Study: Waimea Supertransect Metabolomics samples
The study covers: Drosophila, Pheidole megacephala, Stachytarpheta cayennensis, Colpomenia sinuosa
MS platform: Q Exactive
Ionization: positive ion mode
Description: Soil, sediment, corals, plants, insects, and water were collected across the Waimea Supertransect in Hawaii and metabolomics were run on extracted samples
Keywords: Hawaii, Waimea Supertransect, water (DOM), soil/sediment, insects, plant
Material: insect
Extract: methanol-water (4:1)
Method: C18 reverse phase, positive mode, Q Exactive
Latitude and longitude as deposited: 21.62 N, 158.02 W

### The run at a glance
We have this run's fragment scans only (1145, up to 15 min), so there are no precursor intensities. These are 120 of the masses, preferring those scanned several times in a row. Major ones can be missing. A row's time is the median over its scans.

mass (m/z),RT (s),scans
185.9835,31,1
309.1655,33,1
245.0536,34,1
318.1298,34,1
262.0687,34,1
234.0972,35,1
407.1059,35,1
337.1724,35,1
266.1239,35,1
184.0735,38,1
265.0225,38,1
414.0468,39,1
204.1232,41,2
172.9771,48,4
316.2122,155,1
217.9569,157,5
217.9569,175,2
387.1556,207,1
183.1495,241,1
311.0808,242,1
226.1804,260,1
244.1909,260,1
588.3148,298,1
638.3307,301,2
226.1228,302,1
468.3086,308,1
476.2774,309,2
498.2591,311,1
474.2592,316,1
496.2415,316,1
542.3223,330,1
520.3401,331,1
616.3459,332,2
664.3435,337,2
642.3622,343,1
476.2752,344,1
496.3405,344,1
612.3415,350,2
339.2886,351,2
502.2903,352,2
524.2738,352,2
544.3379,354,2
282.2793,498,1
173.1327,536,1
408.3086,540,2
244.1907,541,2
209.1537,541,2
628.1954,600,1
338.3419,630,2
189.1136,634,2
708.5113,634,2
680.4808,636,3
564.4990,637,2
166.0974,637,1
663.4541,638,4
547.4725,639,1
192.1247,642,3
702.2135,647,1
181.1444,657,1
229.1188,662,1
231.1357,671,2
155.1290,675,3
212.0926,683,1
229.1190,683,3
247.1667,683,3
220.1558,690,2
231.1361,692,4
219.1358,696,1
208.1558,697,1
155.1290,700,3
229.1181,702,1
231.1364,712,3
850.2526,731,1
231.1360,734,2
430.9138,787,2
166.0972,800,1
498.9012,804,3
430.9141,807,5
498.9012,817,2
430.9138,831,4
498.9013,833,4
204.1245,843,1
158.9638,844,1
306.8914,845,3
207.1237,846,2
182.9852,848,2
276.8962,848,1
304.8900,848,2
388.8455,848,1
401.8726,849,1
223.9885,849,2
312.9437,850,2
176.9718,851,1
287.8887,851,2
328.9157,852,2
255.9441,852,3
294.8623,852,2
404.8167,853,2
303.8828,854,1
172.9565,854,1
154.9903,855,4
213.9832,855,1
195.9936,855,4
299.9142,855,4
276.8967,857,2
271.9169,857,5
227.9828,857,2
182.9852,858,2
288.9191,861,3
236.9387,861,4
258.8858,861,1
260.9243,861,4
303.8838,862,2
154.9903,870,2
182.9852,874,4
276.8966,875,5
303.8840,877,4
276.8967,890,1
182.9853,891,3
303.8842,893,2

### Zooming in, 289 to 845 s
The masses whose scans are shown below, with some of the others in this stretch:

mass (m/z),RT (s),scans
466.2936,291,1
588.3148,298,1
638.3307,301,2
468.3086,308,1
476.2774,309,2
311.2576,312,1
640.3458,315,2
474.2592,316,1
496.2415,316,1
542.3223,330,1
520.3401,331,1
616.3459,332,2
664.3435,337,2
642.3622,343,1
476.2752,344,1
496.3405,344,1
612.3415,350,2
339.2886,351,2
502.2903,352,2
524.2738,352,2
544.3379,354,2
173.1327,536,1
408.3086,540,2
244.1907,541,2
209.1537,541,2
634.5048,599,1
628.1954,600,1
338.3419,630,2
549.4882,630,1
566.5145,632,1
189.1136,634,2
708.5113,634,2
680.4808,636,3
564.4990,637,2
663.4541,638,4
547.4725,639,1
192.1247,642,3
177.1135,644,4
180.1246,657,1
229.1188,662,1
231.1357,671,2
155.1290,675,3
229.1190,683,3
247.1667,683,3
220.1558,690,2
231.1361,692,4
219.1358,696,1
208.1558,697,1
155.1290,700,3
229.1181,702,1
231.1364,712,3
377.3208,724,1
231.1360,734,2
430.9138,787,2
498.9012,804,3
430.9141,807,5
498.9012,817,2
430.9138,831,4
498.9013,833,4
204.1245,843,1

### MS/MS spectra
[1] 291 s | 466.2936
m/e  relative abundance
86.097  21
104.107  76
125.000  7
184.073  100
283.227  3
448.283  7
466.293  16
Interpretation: LPC 14:1, C22H44NO7P, [M+H]+; lysophosphatidylcholine by its class-specific fragments.
Assigned peaks:
- 466.293 C22H45NO7P+ (precursor)
- 448.283 C22H43NO6P+ (H2O lost)
- 184.073 C5H15NO4P+
- 125.000 C2H6O4P+
- 104.107 C5H14NO+
- 86.097 C5H12N+

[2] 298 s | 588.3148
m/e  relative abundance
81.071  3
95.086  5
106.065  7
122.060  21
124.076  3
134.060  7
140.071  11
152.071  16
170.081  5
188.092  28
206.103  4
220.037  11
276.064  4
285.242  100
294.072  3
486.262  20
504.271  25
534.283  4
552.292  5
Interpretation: Best ion formula, uncertain: C25H51NO12P+. Confidence 0.70.
Assigned peaks:
- 486.262 C24H41NO7P+
- 276.064 C10H15NO6P+
- 220.037 C7H11NO5P+
- 206.103 C8H16NO5+
- 188.092 C8H14NO4+
- 170.081 C8H12NO3+
- 152.071 C8H10NO2+
- 140.071 C7H10NO2+
- 134.060 C8H8NO+
- 122.060 C7H8NO+
- 106.065 C7H8N+
- 95.086 C7H11+

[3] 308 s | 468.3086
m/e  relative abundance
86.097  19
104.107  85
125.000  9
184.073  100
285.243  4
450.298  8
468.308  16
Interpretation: Level 3: LPC 14:0 | C22H46NO7P | [M+H]+.
Assigned peaks:
- 468.308 C22H47NO7P+ (precursor)
- 285.243 C17H33O3+
- 184.073 C5H15NO4P+
- 125.000 C2H6O4P+
- 104.107 C5H14NO+
- 86.097 C5H12N+

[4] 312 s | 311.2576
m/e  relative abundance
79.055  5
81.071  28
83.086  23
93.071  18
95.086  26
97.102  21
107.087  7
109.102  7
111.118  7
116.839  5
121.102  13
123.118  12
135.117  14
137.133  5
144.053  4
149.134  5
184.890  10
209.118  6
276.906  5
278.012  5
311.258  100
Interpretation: Composition C19H35O3+; not identified further. Confidence 1.00.
Assigned peaks:
- 311.258 C19H35O3+ (precursor)
- 149.134 C11H17+
- 137.133 C10H17+
- 135.117 C10H15+
- 123.118 C9H15+
- 121.102 C9H13+
- 111.118 C8H15+
- 109.102 C8H13+
- 107.087 C8H11+
- 97.102 C7H13+
- 95.086 C7H11+
- 93.071 C7H9+
- 83.086 C6H11+
- 81.071 C6H9+
- 79.055 C6H7+

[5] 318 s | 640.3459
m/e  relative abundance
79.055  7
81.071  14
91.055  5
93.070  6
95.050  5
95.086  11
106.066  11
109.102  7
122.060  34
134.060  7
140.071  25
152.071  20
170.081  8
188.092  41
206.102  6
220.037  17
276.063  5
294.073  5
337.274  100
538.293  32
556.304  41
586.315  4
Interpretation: C29H55NO12P+; most likely C29H54NO12P as [M+H]+. No structure assigned. Confidence 0.93.
Assigned peaks:
- 586.315 C29H49NO9P+ (3 H2O lost)
- 538.293 C28H45NO7P+
- 337.274 C21H37O3+
- 276.063 C10H15NO6P+
- 220.037 C7H11NO5P+
- 206.102 C8H16NO5+
- 188.092 C8H14NO4+
- 170.081 C8H12NO3+
- 152.071 C8H10NO2+
- 140.071 C7H10NO2+
- 134.060 C8H8NO+
- 122.060 C7H8NO+
- 109.102 C8H13+
- 106.066 C7H8N+
- 95.086 C7H11+
- 95.050 C6H7O+
- 93.070 C7H9+
- 91.055 C7H7+
- 81.071 C6H9+
- 79.055 C6H7+
Ranked candidates for C29H54NO12P [M+H]+:
- CCCCCC=CCC=CCCCCCCCC(=O)OCC(O)COP(=O)(O)OCCNCC1(O)OCC(O)C(O)C1O 0.39
- CCCCCC=CCC=CCCCCCCCC(=O)OC(CO)COP(=O)(O)OCCNCC1(O)OCC(O)C(O)C1O 0.27
- Hexosyl LPE 18:2, CCCCCC=CCC=CCCCCCCCC(=O)OC(CO)COP(=O)(O)OCCNC1OC(CO)C(O)C(O)C1O 0.06
- not listed 0.28

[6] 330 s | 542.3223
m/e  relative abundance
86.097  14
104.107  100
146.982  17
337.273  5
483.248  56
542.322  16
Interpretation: C26H50NNaO7P+; most likely C26H50NO7P as [M+Na]+. No structure assigned. Confidence 0.99. Class: Glycerophospholipids.
Assigned peaks:
- 542.322 C26H50NNaO7P+ (precursor)
- 483.248 C23H41NaO7P+ (C3H9N lost)
- 337.273 C19H38NaO3+
- 146.982 C2H5NaO4P+
- 104.107 C5H14NO+
- 86.097 C5H12N+

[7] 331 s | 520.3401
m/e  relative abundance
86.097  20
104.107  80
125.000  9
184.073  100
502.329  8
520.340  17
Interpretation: Elutes with scan 6, and the two masses fit one molecule, C26H50NO7P, as [M+Na]+ there and [M+H]+ here. Fragments are those of a lysophosphatidylcholine. Mass fits LPC 18:2, C26H50NO7P, as [M+H]+.
Assigned peaks:
- 520.340 C26H51NO7P+ (precursor)
- 502.329 C26H49NO6P+ (H2O lost)
- 184.073 C5H15NO4P+
- 125.000 C2H6O4P+
- 104.107 C5H14NO+
- 86.097 C5H12N+

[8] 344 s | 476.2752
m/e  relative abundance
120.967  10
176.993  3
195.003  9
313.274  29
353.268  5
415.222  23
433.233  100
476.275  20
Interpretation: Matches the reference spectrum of LPE 16:0: C21H44NO7P, ion [M+Na]+.
Assigned peaks:
- 476.275 C21H44NNaO7P+ (precursor)
- 433.233 C19H39NaO7P+ (C2H5N lost)
- 415.222 C19H37NaO6P+ (C2H7NO lost)
- 353.268 C19H38NaO4+
- 195.003 C3H9NaO6P+
- 176.993 C3H7NaO5P+

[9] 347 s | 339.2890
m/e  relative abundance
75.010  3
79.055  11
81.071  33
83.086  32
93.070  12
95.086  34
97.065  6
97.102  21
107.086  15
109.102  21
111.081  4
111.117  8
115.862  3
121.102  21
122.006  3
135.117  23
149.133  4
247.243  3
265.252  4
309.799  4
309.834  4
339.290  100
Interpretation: Composition C21H39O3+; not identified further. Confidence 1.00.
Assigned peaks:
- 339.290 C21H39O3+ (precursor)
- 247.243 C18H31+ (C3H8O3 lost)
- 149.133 C11H17+
- 135.117 C10H15+
- 121.102 C9H13+
- 111.117 C8H15+
- 111.081 C7H11O+
- 109.102 C8H13+
- 107.086 C8H11+
- 97.102 C7H13+
- 97.065 C6H9O+
- 95.086 C7H11+
- 93.070 C7H9+
- 83.086 C6H11+
- 81.071 C6H9+
- 79.055 C6H7+

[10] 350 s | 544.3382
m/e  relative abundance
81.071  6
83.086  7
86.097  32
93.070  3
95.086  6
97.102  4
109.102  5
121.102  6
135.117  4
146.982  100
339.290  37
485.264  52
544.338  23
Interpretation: Composition C26H52NNaO7P+; not identified further. Confidence 0.99. Class: Glycerophospholipids.
Assigned peaks:
- 544.338 C26H52NNaO7P+ (precursor)
- 485.264 C23H43NaO7P+ (C3H9N lost)
- 146.982 C2H5NaO4P+
- 121.102 C9H13+
- 109.102 C8H13+
- 95.086 C7H11+
- 86.097 C5H12N+
- 83.086 C6H11+
- 81.071 C6H9+

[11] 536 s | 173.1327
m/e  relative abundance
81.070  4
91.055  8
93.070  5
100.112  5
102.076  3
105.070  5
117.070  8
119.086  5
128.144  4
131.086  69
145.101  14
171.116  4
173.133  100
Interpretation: Composition C13H17+; not identified further. Confidence 0.99.
Assigned peaks:
- 173.133 C13H17+ (precursor)
- 145.101 C11H13+ (C2H4 lost)
- 131.086 C10H11+ (C3H6 lost)
- 119.086 C9H11+ (C4H6 lost)
- 117.070 C9H9+ (C4H8 lost)
- 105.070 C8H9+ (C5H8 lost)
- 93.070 C7H9+ (C6H8 lost)
- 91.055 C7H7+ (C6H10 lost)
- 81.070 C6H9+ (C7H8 lost)

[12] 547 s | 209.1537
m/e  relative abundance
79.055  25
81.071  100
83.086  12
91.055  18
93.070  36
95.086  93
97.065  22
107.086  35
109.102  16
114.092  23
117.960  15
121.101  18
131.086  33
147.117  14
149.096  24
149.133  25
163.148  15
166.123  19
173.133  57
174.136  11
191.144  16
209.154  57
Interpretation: Composition C13H21O2+; not identified further. Confidence 1.00.
Assigned peaks:
- 209.154 C13H21O2+ (precursor)
- 191.144 C13H19O+ (H2O lost)
- 173.133 C13H17+ (2 H2O lost)
- 163.148 C12H19+ (CH2O2 lost)
- 149.133 C11H17+ (C2H4O2 lost)
- 149.096 C10H13O+ (C3H8O lost)
- 147.117 C11H15+ (C2H6O2 lost)
- 131.086 C10H11+
- 121.101 C9H13+ (C4H8O2 lost)
- 109.102 C8H13+
- 107.086 C8H11+
- 97.065 C6H9O+
- 95.086 C7H11+
- 93.070 C7H9+
- 91.055 C7H7+
- 83.086 C6H11+
- 81.071 C6H9+
- 79.055 C6H7+

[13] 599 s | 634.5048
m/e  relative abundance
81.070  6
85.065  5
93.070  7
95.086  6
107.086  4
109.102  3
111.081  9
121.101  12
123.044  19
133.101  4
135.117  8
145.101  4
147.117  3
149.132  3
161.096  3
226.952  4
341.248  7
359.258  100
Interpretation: By mass alone: 135.117 C10H15+, 123.044 C7H7O2+, 121.101 C9H13+, 111.081 C7H11O+, 95.086 C7H11+, 93.070 C7H9+, 81.070 C6H9+. No formula scored well. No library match.

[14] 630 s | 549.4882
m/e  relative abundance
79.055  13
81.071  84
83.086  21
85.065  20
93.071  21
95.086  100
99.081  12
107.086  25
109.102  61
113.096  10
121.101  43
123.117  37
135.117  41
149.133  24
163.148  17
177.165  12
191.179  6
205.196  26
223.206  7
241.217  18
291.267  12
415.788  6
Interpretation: Composition C35H65O4+; not identified further. Confidence 1.00.
Assigned peaks:
- 241.217 C15H29O2+
- 223.206 C15H27O+
- 205.196 C15H25+
- 191.179 C14H23+
- 177.165 C13H21+
- 163.148 C12H19+
- 149.133 C11H17+
- 135.117 C10H15+
- 123.117 C9H15+
- 121.101 C9H13+
- 113.096 C7H13O+
- 109.102 C8H13+
- 107.086 C8H11+
- 99.081 C6H11O+
- 95.086 C7H11+
- 93.071 C7H9+
- 85.065 C5H9O+
- 83.086 C6H11+
- 81.071 C6H9+
- 79.055 C6H7+

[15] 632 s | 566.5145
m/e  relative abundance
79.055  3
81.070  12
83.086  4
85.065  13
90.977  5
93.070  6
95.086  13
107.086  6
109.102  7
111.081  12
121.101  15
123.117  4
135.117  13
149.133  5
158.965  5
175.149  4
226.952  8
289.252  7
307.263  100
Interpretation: Best ion formula, uncertain: C35H68NO4+. Confidence 0.56.
Assigned peaks:
- 307.263 C20H35O2+
- 175.149 C13H19+
- 149.133 C11H17+
- 135.117 C10H15+
- 123.117 C9H15+
- 121.101 C9H13+
- 111.081 C7H11O+
- 109.102 C8H13+
- 107.086 C8H11+
- 95.086 C7H11+
- 93.070 C7H9+
- 85.065 C5H9O+
- 83.086 C6H11+
- 81.070 C6H9+
Ranked candidates for C35H64O4 [M+NH4]+:
- 10-pentadecanoyloxyicosa-11,14-dienoic acid, CCCCCC=CCC=CC(CCCCCCCCC(=O)O)OC(=O)CCCCCCCCCCCCCC 0.18
- not listed 0.82

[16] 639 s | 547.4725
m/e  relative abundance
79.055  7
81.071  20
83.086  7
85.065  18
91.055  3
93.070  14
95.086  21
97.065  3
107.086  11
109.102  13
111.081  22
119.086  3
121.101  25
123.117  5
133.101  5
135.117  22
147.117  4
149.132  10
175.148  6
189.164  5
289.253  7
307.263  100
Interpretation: Composition C35H63O4+; not identified further. Confidence 0.97.
Assigned peaks:
- 307.263 C20H35O2+
- 289.253 C20H33O+
- 189.164 C14H21+
- 175.148 C13H19+
- 149.132 C11H17+
- 135.117 C10H15+
- 133.101 C10H13+
- 123.117 C9H15+
- 121.101 C9H13+
- 111.081 C7H11O+
- 109.102 C8H13+
- 107.086 C8H11+
- 95.086 C7H11+
- 93.070 C7H9+
- 85.065 C5H9O+
- 83.086 C6H11+
- 81.071 C6H9+
- 79.055 C6H7+

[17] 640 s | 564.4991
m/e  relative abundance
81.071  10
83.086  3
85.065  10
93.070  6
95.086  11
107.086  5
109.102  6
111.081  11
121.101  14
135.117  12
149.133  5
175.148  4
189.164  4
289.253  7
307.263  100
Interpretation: Composition C35H66NO4+; not identified further. Confidence 0.91.
Assigned peaks:
- 307.263 C20H35O2+
- 149.133 C11H17+
- 135.117 C10H15+
- 121.101 C9H13+
- 111.081 C7H11O+
- 109.102 C8H13+
- 107.086 C8H11+
- 95.086 C7H11+
- 93.070 C7H9+
- 85.065 C5H9O+
- 81.071 C6H9+

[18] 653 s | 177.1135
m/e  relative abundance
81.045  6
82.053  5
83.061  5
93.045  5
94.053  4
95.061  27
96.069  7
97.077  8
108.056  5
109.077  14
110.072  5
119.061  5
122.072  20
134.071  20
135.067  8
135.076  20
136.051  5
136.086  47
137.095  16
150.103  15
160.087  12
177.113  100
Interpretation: Composition C9H13N4+; not identified further. Confidence 1.00.
Assigned peaks:
- 177.113 C9H13N4+ (precursor)
- 160.087 C9H10N3+ (NH3 lost)
- 150.103 C8H12N3+ (HCN lost)
- 137.095 C7H11N3+•
- 135.067 C6H7N4+ (C3H6 lost)
- 134.071 C7H8N3+ (C2H5N lost)
- 122.072 C6H8N3+ (C3H5N lost)
- 119.061 C7H7N2+ (C2H6N2 lost)
- 110.072 C5H8N3+ (C4H5N lost)
- 109.077 C6H9N2+ (C3H4N2 lost)
- 108.056 C5H6N3+ (C4H7N lost)
- 97.077 C5H9N2+ (C4H4N2 lost)
- 95.061 C5H7N2+ (C4H6N2 lost)
- 93.045 C5H5N2+ (C4H8N2 lost)
- 83.061 C4H7N2+ (C5H6N2 lost)
- 81.045 C4H5N2+ (C5H8N2 lost)

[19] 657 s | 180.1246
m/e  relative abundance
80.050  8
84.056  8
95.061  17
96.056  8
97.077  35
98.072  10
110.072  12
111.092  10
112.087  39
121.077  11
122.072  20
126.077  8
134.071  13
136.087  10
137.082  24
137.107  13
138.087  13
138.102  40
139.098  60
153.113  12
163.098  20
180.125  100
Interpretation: Composition C8H14N5+; not identified further. Confidence 0.99.
Assigned peaks:
- 180.125 C8H14N5+ (precursor)
- 163.098 C8H11N4+ (NH3 lost)
- 153.113 C7H13N4+ (HCN lost)
- 139.098 C6H11N4+ (C2H3N lost)
- 138.102 C7H12N3+ (CH2N2 lost)
- 137.082 C6H9N4+ (C2H5N lost)
- 136.087 C7H10N3+ (CH4N2 lost)
- 134.071 C7H8N3+ (CH6N2 lost)
- 122.072 C6H8N3+ (C2H6N2 lost)
- 121.077 C7H9N2+ (CH5N3 lost)
- 112.087 C5H10N3+ (C3H4N2 lost)
- 111.092 C6H11N2+ (C2H3N3 lost)
- 110.072 C5H8N3+ (C3H6N2 lost)
- 98.072 C4H8N3+ (C4H6N2 lost)
- 97.077 C5H9N2+ (C3H5N3 lost)
- 96.056 C4H6N3+ (C4H8N2 lost)
- 95.061 C5H7N2+ (C3H7N3 lost)
- 84.056 C3H6N3+ (C5H8N2 lost)
- 80.050 C5H6N+

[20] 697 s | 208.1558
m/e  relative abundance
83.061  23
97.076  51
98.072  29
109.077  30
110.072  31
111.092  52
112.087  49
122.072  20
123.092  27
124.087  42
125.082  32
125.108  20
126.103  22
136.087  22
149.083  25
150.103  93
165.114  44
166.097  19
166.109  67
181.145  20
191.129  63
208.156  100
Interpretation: Composition C10H18N5+; not identified further. Confidence 0.92.
Assigned peaks:
- 208.156 C10H18N5+ (precursor)
- 181.145 C9H17N4+ (HCN lost)
- 166.109 C7H12N5+ (C3H6 lost)
- 165.114 C8H13N4+ (C2H5N lost)
- 150.103 C8H12N3+ (C2H6N2 lost)
- 149.083 C7H9N4+ (C3H9N lost)
- 136.087 C7H10N3+ (C3H8N2 lost)
- 126.103 C6H12N3+ (C4H6N2 lost)
- 125.108 C7H13N2+ (C3H5N3 lost)
- 125.082 C5H9N4+ (C5H9N lost)
- 124.087 C6H10N3+ (C4H8N2 lost)
- 123.092 C7H11N2+ (C3H7N3 lost)
- 122.072 C6H8N3+ (C4H10N2 lost)
- 112.087 C5H10N3+ (C5H8N2 lost)
- 111.092 C6H11N2+ (C4H7N3 lost)
- 110.072 C5H8N3+ (C5H10N2 lost)
- 109.077 C6H9N2+ (C4H9N3 lost)
- 98.072 C4H8N3+
- 97.076 C5H9N2+
- 83.061 C4H7N2+

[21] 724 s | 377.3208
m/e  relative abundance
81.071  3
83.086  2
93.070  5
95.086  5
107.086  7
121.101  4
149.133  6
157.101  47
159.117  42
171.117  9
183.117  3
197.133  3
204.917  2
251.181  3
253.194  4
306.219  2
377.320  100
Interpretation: Best ion formula, uncertain: C28H41+. Confidence 0.74.
Assigned peaks:
- 377.320 C28H41+ (precursor)
- 251.181 C19H23+
- 197.133 C15H17+
- 183.117 C14H15+
- 171.117 C13H15+
- 159.117 C12H15+
- 157.101 C12H13+
- 149.133 C11H17+
- 121.101 C9H13+
- 107.086 C8H11+
- 95.086 C7H11+
- 93.070 C7H9+
- 81.071 C6H9+

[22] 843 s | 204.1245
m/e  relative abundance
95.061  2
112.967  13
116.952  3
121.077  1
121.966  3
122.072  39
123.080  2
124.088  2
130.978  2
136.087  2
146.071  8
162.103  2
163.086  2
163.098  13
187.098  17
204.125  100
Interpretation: Best ion formula, uncertain: C10H14N5+. Confidence 0.59.
Assigned peaks:
- 204.125 C10H14N5+ (precursor)
- 187.098 C10H11N4+ (NH3 lost)
- 163.098 C8H11N4+ (C2H3N lost)
- 162.103 C9H12N3+ (CH2N2 lost)
- 146.071 C8H8N3+ (C2H6N2 lost)
- 136.087 C7H10N3+ (C3H4N2 lost)
- 124.088 C6H10N3+ (C4H4N2 lost)
- 122.072 C6H8N3+ (C4H6N2 lost)
- 95.061 C5H7N2+

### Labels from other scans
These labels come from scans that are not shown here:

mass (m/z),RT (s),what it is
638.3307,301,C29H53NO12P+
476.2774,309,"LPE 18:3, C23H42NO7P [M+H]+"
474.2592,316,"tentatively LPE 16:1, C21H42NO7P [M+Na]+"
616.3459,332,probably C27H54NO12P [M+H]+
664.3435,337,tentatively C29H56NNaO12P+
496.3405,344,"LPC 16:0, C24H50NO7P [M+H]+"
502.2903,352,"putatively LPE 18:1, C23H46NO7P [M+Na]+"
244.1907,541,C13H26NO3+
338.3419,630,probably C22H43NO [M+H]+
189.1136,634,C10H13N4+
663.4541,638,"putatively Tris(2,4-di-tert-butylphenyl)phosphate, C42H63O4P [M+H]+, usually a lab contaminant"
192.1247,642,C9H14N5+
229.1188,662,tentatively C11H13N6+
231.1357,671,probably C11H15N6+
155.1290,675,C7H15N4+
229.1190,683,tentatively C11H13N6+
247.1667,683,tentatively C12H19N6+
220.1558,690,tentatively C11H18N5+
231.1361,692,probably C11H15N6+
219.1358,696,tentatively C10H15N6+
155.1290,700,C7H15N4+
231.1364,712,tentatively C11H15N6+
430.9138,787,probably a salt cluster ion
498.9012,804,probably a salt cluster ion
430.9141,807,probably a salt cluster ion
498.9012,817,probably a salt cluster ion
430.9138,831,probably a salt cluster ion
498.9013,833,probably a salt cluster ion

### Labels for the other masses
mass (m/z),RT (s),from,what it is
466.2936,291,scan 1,"LPC 14:1, C22H44NO7P [M+H]+"
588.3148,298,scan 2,tentatively C25H51NO12P+
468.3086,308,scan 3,"LPC 14:0, C22H46NO7P [M+H]+"
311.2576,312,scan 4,C19H35O3+
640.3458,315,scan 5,probably C29H54NO12P [M+H]+
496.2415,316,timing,probably [M+2Na-H]+ of the molecule that gives 474.2592 (tentatively LPE 16:1)
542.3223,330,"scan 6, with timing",probably [M+Na]+ of the molecule that gives 520.3401 (LPC 18:2)
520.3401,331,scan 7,"LPC 18:2, C26H50NO7P [M+H]+"
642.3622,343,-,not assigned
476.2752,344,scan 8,"putatively LPE 16:0, C21H44NO7P [M+Na]+"
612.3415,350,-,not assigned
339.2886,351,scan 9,C21H39O3+
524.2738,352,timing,probably [M+2Na-H]+ of the molecule that gives 502.2903 (putatively LPE 18:1)
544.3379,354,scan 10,C26H52NNaO7P+
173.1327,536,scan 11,C13H17+
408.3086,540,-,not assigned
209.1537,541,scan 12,C13H21O2+
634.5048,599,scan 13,not assigned
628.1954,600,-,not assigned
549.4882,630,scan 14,C35H65O4+
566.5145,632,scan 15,tentatively C35H68NO4+
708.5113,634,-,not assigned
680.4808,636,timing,"probably [M+NH4]+ of the molecule that gives 663.4541 (putatively Tris(2,4-di-tert-butylphenyl)phosphate), usually a lab contaminant"
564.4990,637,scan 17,C35H66NO4+
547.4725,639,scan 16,C35H63O4+
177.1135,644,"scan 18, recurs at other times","C9H13N4+ (perhaps background, or a peak's tail)"
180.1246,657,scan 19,C8H14N5+
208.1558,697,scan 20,C10H18N5+
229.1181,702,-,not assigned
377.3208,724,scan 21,tentatively C28H41+
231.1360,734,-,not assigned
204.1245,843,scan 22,tentatively C10H14N5+

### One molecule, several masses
- At 316 s, 2 masses probably come from one molecule, tentatively LPE 16:1 (C21H42NO7P): 474.2592 [M+Na]+ and 496.2415 [M+2Na-H]+.
- At 331 s, 2 masses probably come from one molecule, LPC 18:2 (C26H50NO7P): 520.3401 [M+H]+ and 542.3223 [M+Na]+.
- At 352 s, 2 masses probably come from one molecule, putatively LPE 18:1 (C23H46NO7P): 502.2903 [M+Na]+ and 524.2738 [M+2Na-H]+.
- At 638 s, 2 masses probably come from one molecule, putatively Tris(2,4-di-tert-butylphenyl)phosphate (C42H63O4P), usually a lab contaminant: 663.4541 [M+H]+ and 680.4808 [M+NH4]+.